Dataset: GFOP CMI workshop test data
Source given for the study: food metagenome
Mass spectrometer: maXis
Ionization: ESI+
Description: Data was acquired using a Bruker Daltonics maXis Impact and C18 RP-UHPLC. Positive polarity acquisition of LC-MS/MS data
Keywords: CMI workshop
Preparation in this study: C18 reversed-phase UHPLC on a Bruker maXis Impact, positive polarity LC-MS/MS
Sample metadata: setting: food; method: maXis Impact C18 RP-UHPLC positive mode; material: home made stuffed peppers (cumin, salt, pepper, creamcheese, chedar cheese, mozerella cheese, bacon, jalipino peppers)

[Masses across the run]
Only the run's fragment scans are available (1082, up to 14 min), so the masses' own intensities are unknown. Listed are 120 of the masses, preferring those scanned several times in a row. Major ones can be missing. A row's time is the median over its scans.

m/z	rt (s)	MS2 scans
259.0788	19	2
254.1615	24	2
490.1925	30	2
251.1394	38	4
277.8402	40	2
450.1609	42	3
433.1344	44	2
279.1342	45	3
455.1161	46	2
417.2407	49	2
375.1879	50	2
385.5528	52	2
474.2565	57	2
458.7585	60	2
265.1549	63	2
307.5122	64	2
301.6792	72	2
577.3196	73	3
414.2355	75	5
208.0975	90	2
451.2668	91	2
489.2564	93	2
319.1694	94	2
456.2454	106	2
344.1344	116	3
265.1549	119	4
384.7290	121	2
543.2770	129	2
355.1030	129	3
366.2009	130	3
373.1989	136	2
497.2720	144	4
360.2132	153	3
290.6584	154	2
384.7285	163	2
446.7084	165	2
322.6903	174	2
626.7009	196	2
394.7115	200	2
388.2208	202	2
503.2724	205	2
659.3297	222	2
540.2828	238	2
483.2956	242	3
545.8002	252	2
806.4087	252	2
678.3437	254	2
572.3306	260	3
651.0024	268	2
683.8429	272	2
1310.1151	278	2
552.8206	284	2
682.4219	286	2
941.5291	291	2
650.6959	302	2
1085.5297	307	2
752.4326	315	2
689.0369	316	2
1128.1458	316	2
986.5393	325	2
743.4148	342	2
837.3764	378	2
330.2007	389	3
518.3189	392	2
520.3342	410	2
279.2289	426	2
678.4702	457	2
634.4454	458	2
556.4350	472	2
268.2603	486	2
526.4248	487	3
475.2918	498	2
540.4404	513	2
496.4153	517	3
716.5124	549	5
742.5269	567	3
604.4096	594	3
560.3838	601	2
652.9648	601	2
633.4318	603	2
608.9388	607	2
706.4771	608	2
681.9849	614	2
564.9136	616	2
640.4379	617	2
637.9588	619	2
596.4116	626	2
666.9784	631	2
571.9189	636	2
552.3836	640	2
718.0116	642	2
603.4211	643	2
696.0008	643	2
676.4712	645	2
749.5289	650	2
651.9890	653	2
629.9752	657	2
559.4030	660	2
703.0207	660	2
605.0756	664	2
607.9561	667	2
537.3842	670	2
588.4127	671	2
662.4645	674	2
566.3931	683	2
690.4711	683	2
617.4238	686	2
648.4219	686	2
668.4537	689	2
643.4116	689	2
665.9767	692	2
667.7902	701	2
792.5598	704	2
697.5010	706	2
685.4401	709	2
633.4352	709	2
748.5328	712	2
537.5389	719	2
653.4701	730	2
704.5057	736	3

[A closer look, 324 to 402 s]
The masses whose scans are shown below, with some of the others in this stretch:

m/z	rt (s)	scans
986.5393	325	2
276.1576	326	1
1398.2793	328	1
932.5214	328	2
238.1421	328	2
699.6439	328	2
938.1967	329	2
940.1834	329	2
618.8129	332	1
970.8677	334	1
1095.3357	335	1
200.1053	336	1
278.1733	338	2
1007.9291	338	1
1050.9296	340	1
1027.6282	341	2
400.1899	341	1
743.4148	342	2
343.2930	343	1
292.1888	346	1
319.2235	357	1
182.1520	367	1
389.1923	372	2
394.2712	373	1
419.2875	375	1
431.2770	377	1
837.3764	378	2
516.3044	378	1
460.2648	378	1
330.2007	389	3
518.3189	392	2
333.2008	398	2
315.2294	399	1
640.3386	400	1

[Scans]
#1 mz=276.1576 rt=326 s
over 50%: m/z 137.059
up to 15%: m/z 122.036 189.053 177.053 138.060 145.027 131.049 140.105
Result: Ion formula C16H22NO3+; adduct and structure open. Class: Phenols.
Annotated peaks:
189.053: C11H9O3+ loss of C5H13N
145.027: C9H5O2+
137.059: C8H9O2+
131.049: C9H7O+

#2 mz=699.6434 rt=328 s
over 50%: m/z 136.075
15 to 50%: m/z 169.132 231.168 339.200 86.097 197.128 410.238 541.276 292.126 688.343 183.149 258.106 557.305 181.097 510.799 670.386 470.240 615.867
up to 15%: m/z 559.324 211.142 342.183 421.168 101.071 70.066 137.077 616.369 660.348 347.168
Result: Small ions: 101.071 C4H9N2O+, 86.097 C5H12N+, 70.066 C4H8N+. Possible markers: 86.097 (leucine or isoleucine immonium). Formula: undetermined. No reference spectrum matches.

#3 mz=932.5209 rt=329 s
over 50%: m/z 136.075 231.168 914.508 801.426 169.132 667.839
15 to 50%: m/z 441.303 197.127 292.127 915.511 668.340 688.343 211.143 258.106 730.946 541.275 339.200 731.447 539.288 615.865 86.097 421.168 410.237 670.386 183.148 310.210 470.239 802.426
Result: Best ion formula, uncertain: C46H78NO18+. Another ion of the same compound would help confirm this.
Annotated peaks:
914.508: C46H76NO17+ loss of H2O
801.426: C40H65O16+
731.447: C34H67O16+
688.343: C29H54NO17+
670.386: C34H56NO12+
539.288: C28H43O10+
470.239: C23H36NO9+

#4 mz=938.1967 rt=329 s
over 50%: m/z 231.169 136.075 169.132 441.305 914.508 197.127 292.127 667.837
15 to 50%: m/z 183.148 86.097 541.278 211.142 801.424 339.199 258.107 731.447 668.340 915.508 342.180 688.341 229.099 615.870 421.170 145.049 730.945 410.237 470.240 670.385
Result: Small ions: 86.097 C5H12N+. Possible markers: 86.097 (leucine or isoleucine immonium). Formula: undetermined. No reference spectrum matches.

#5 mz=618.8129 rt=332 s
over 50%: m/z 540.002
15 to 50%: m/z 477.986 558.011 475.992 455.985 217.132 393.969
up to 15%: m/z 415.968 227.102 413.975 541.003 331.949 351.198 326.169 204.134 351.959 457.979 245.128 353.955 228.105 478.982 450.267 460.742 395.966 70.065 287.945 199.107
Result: Reads as inorganic or metal-containing ion.

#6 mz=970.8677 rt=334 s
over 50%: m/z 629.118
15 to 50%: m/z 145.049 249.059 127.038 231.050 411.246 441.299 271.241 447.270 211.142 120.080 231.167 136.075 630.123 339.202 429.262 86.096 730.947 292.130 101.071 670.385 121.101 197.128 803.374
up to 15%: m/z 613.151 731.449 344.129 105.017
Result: Small ions: 101.071 C4H9N2O+, 86.096 C5H12N+. Possible markers: 86.096 (leucine or isoleucine immonium). Formula: undetermined. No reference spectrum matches.

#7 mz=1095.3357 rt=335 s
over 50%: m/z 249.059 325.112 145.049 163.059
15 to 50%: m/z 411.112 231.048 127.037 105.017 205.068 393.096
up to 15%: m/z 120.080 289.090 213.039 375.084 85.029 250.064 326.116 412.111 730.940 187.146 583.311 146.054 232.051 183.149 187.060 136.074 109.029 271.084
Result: Small ions: 105.017 C3H5O4+, 85.029 C4H5O2+. Formula: undetermined. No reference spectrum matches.

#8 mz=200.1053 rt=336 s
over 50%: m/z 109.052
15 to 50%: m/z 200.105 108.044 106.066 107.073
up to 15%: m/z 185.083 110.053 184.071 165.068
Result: [M+H]+ of C13H13NO; a weak lead is 3-(4-methylanilino)phenol, Cc1ccc(Nc2cccc(O)c2)cc1 or something close to it. Class: Benzene and substituted derivatives.
Annotated peaks:
200.105: precursor
108.044: C6H6NO+ loss of C7H8
106.066: C7H8N+ loss of C6H6O

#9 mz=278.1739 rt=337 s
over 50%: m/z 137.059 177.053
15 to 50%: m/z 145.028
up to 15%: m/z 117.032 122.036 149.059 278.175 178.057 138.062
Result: Ion formula C16H24NO3+; adduct and structure open.
Annotated peaks:
278.175: precursor
177.053: C10H9O3+
149.059: C9H9O2+
145.028: C9H5O2+
137.059: C8H9O2+

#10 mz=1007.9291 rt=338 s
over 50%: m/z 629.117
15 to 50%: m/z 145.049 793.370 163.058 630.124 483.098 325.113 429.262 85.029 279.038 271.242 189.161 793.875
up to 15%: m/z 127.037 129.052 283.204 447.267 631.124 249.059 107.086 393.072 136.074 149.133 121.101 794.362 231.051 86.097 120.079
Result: Small ions: 149.133 C11H17+, 107.086 C8H11+, 86.097 C5H12N+, 85.029 C4H5O2+. Formula: undetermined. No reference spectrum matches.

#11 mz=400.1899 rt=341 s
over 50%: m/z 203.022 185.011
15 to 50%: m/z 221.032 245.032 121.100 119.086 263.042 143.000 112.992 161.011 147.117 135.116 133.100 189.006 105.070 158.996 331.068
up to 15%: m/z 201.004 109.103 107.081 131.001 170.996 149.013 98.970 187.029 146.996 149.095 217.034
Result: Small ions: 109.103 C8H13+, 105.070 C8H9+. Formula: undetermined. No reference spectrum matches.

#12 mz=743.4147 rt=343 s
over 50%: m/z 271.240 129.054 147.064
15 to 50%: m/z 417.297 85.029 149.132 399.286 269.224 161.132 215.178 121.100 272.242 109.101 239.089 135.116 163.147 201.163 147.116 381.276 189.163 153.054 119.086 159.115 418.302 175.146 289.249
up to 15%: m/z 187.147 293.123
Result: Ion C38H63O14+, likely [M+H]+ of C38H62O14; structure open. Class: Prenol lipids.
Annotated peaks:
417.297: C26H41O4+
381.276: C26H37O2+
293.123: C12H21O8+
215.178: C16H23+
201.163: C15H21+
189.163: C14H21+
163.147: C12H19+
161.132: C12H17+
153.054: C8H9O3+
149.132: C11H17+
147.116: C11H15+
135.116: C10H15+
129.054: C6H9O3+
121.100: C9H13+
119.086: C9H11+
109.101: C8H13+
85.029: C4H5O2+

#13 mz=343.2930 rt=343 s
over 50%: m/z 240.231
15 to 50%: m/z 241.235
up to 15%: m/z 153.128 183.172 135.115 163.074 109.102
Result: Ion formula C19H39N2O3+; adduct and structure open. Class: Carboxylic acids and derivatives.
Annotated peaks:
240.231: C15H30NO+
163.074: C10H11O2+
153.128: C10H17O+
109.102: C8H13+

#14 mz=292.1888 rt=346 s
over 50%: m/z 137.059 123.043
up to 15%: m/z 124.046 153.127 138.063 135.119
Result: Ion formula C17H26NO3+; adduct and structure open.
Annotated peaks:
153.127: C10H17O+
137.059: C8H9O2+
123.043: C7H7O2+

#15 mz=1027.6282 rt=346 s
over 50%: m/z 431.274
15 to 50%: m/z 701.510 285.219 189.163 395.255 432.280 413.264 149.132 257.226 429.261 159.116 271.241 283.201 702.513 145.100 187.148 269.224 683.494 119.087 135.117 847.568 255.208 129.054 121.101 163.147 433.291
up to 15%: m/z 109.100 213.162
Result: Neutral losses: C6H12O6 to 847.568. Small ions: 135.117 C10H15+, 119.087 C9H11+. Formula: undetermined. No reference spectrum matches.

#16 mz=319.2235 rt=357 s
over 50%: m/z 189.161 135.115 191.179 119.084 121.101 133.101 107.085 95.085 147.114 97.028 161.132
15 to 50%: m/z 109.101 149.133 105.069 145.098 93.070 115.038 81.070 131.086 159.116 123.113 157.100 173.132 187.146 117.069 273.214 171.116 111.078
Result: Ion formula C20H31O3+; adduct and structure open.
Annotated peaks:
191.179: C14H23+
173.132: C13H17+
171.116: C13H15+
161.132: C12H17+
159.116: C12H15+
157.100: C12H13+
149.133: C11H17+
133.101: C10H13+
131.086: C10H11+
121.101: C9H13+
119.084: C9H11+
117.069: C9H9+
115.038: C5H7O3+
109.101: C8H13+
107.085: C8H11+
105.069: C8H9+
97.028: C5H5O2+
95.085: C7H11+
93.070: C7H9+
81.070: C6H9+

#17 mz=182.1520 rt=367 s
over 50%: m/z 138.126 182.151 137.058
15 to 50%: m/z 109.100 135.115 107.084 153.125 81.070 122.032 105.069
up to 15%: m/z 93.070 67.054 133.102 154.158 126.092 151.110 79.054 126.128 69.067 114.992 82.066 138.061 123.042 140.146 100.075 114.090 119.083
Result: Neutral losses: CO to 154.158. Small ions: 154.158 C10H20N+, 126.128 C8H16N+. Formula: undetermined. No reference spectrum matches.

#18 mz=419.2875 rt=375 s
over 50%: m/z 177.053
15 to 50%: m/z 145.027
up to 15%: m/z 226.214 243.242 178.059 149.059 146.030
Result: Ion C24H39N2O4+, likely [M+H]+ of C24H38N2O4; structure open.
Annotated peaks:
243.242: C14H31N2O+
177.053: C10H9O3+
149.059: C9H9O2+
145.027: C9H5O2+

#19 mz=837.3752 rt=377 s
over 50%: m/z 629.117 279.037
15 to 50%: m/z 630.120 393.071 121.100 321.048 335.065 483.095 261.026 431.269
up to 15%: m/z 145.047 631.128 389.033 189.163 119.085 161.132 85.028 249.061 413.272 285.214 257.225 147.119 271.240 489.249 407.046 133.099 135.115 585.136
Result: Formula: undetermined. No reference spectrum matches.

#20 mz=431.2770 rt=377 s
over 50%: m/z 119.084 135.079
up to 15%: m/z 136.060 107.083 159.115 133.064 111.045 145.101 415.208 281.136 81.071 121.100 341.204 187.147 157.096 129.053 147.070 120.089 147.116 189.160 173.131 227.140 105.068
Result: Small ions: 145.101 C11H13+, 111.045 C6H7O2+, 81.071 C6H9+. Formula: undetermined. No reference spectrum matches.

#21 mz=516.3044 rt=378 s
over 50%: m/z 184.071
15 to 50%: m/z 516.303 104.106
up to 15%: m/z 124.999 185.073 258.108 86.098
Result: Best ion formula, uncertain: C26H47NO7P+. A better scan would help confirm this.

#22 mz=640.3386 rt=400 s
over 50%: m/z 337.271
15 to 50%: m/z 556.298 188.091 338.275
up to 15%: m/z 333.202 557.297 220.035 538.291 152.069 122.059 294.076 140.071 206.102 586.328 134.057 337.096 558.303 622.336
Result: Ion C29H55NO12P+, likely [M+H]+ of C29H54NO12P; structure open.
Structure candidates for C29H54NO12P [M+H]+, most likely first:
CCCCCC=CCC=CCCCCCCCC(=O)OCC(O)COP(=O)(O)OCCNCC1(O)OCC(O)C(O)C1O: 44%
CCCCCC=CCC=CCCCCCCCC(=O)OC(CO)COP(=O)(O)OCCNCC1(O)OCC(O)C(O)C1O: 27%
Hexosyl LPE 18:2, CCCCCC=CCC=CCCCCCCCC(=O)OC(CO)COP(=O)(O)OCCNC1OC(CO)C(O)C(O)C1O: 6%
something else: 23%
Annotated peaks:
622.336: C29H53NO11P+ loss of H2O
337.271: C21H37O3+
206.102: C8H16NO5+
188.091: C8H14NO4+
152.069: C8H10NO2+
140.071: C7H10NO2+
122.059: C7H8NO+

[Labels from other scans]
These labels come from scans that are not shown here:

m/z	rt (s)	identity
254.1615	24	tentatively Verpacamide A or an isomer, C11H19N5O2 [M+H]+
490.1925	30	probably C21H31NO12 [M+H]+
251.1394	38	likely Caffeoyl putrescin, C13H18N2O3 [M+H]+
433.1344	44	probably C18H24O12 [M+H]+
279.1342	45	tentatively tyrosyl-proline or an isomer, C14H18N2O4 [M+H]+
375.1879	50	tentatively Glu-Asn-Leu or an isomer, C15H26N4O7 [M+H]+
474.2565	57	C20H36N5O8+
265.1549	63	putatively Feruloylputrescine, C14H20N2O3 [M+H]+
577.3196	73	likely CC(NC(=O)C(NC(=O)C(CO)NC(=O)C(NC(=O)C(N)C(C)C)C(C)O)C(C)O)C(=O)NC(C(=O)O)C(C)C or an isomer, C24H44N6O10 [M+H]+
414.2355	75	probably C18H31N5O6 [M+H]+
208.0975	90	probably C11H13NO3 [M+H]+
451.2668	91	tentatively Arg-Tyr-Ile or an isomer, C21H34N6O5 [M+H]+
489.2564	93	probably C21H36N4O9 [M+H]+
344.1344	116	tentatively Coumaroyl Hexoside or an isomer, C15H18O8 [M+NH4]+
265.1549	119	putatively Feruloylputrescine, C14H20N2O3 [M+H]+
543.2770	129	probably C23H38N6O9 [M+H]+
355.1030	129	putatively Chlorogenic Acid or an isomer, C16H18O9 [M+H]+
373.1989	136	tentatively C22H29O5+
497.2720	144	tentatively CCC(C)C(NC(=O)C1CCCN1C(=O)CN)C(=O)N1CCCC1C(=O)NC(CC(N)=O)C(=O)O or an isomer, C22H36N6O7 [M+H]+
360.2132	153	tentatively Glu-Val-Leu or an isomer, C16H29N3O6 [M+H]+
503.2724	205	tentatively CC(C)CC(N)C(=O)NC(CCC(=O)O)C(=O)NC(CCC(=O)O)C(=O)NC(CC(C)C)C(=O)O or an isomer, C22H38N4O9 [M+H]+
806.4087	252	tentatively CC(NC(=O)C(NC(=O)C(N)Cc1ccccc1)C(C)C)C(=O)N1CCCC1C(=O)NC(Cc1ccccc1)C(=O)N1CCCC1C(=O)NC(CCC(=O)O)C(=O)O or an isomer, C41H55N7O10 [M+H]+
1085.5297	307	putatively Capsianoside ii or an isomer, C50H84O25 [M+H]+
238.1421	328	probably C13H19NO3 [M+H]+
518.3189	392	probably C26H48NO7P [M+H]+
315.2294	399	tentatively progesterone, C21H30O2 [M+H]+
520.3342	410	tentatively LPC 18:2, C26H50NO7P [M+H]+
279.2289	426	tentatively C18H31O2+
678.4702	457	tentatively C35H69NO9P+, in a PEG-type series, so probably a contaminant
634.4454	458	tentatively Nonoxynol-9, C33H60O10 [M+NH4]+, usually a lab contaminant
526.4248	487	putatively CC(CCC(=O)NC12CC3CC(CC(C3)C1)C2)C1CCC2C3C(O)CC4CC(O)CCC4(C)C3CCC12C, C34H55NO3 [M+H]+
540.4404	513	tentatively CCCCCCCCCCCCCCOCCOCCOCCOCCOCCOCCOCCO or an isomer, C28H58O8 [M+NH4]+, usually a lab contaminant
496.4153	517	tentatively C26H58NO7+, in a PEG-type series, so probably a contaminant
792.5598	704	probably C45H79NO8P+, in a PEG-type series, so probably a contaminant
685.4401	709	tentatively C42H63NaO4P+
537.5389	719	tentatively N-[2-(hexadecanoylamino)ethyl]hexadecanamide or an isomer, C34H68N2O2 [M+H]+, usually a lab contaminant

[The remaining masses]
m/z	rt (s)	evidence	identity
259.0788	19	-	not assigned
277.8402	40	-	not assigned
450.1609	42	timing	probably [M+NH4]+ of the molecule that gives 433.1344 (C18H24O12)
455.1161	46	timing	probably [M+Na]+ of the molecule that gives 433.1344 (C18H24O12)
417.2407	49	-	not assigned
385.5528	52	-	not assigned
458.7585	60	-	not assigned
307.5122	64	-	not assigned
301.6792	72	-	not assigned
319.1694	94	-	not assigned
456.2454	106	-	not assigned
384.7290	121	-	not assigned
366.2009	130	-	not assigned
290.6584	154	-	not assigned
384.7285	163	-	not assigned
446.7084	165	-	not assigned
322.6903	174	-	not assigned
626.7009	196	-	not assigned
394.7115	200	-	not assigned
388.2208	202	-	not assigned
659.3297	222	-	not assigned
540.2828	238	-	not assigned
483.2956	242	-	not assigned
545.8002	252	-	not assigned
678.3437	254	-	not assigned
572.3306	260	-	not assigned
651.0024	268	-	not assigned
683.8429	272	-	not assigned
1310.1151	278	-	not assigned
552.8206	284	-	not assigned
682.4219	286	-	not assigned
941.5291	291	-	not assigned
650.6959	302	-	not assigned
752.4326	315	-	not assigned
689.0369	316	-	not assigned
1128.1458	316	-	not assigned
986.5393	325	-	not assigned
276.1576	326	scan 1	C16H22NO3+
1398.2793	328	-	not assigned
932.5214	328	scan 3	tentatively C46H78NO18+
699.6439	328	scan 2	not assigned
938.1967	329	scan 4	not assigned
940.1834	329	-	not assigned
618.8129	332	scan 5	probably an inorganic or metal-containing ion
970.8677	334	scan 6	not assigned
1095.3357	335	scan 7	not assigned
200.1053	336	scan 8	tentatively 3-(4-methylanilino)phenol or an isomer, C13H13NO [M+H]+
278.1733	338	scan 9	C16H24NO3+
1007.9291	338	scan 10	not assigned
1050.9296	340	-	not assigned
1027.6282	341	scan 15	not assigned
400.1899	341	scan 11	not assigned
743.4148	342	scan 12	probably C38H62O14 [M+H]+
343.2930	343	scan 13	C19H39N2O3+
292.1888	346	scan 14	C17H26NO3+
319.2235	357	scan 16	C20H31O3+
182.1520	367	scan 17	not assigned
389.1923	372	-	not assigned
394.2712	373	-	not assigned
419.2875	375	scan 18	probably C24H38N2O4 [M+H]+
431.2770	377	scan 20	not assigned
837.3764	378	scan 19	not assigned
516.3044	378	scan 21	tentatively C26H47NO7P+
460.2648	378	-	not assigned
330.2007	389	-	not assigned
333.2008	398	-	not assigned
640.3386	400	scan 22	probably C29H54NO12P [M+H]+
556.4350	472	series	likely an ethoxylated polymer, one of a series with steps of C2H4O
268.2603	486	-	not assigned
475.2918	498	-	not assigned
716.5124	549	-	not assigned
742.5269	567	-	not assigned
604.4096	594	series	likely an ethoxylated polymer, one of a series with steps of C2H4O
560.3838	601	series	likely an ethoxylated polymer, one of a series with steps of C2H4O
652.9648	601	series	likely an ethoxylated polymer, one of a series with steps of C2H4O
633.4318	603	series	likely an ethoxylated polymer, one of a series with steps of C2H4O
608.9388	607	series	likely an ethoxylated polymer, one of a series with steps of C2H4O
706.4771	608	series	likely an ethoxylated polymer, one of a series with steps of C2H4O
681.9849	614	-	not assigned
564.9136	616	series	likely an ethoxylated polymer, one of a series with steps of C2H4O
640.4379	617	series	likely an ethoxylated polymer, one of a series with steps of C2H4O
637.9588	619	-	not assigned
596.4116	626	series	likely an ethoxylated polymer, one of a series with steps of C2H4O
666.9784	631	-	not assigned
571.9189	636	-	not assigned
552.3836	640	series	likely an ethoxylated polymer, one of a series with steps of C2H4O
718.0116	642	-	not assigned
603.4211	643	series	likely an ethoxylated polymer, one of a series with steps of C2H4O
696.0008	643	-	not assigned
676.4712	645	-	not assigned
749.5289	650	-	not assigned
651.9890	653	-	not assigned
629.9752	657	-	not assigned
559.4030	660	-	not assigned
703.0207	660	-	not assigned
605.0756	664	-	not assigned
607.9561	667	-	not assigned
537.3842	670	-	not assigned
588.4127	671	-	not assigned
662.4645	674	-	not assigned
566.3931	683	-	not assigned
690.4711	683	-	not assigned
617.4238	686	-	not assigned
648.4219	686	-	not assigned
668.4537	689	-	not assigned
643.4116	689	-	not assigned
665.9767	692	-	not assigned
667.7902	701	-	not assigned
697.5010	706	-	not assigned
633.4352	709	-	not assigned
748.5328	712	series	likely an ethoxylated polymer, one of a series with steps of C2H4O
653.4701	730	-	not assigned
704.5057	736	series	likely an ethoxylated polymer, one of a series with steps of C2H4O

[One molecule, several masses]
- At 44 s, 3 masses probably come from one molecule, C18H24O12: 433.1344 [M+H]+, 455.1161 [M+Na]+ and 450.1609 [M+NH4]+.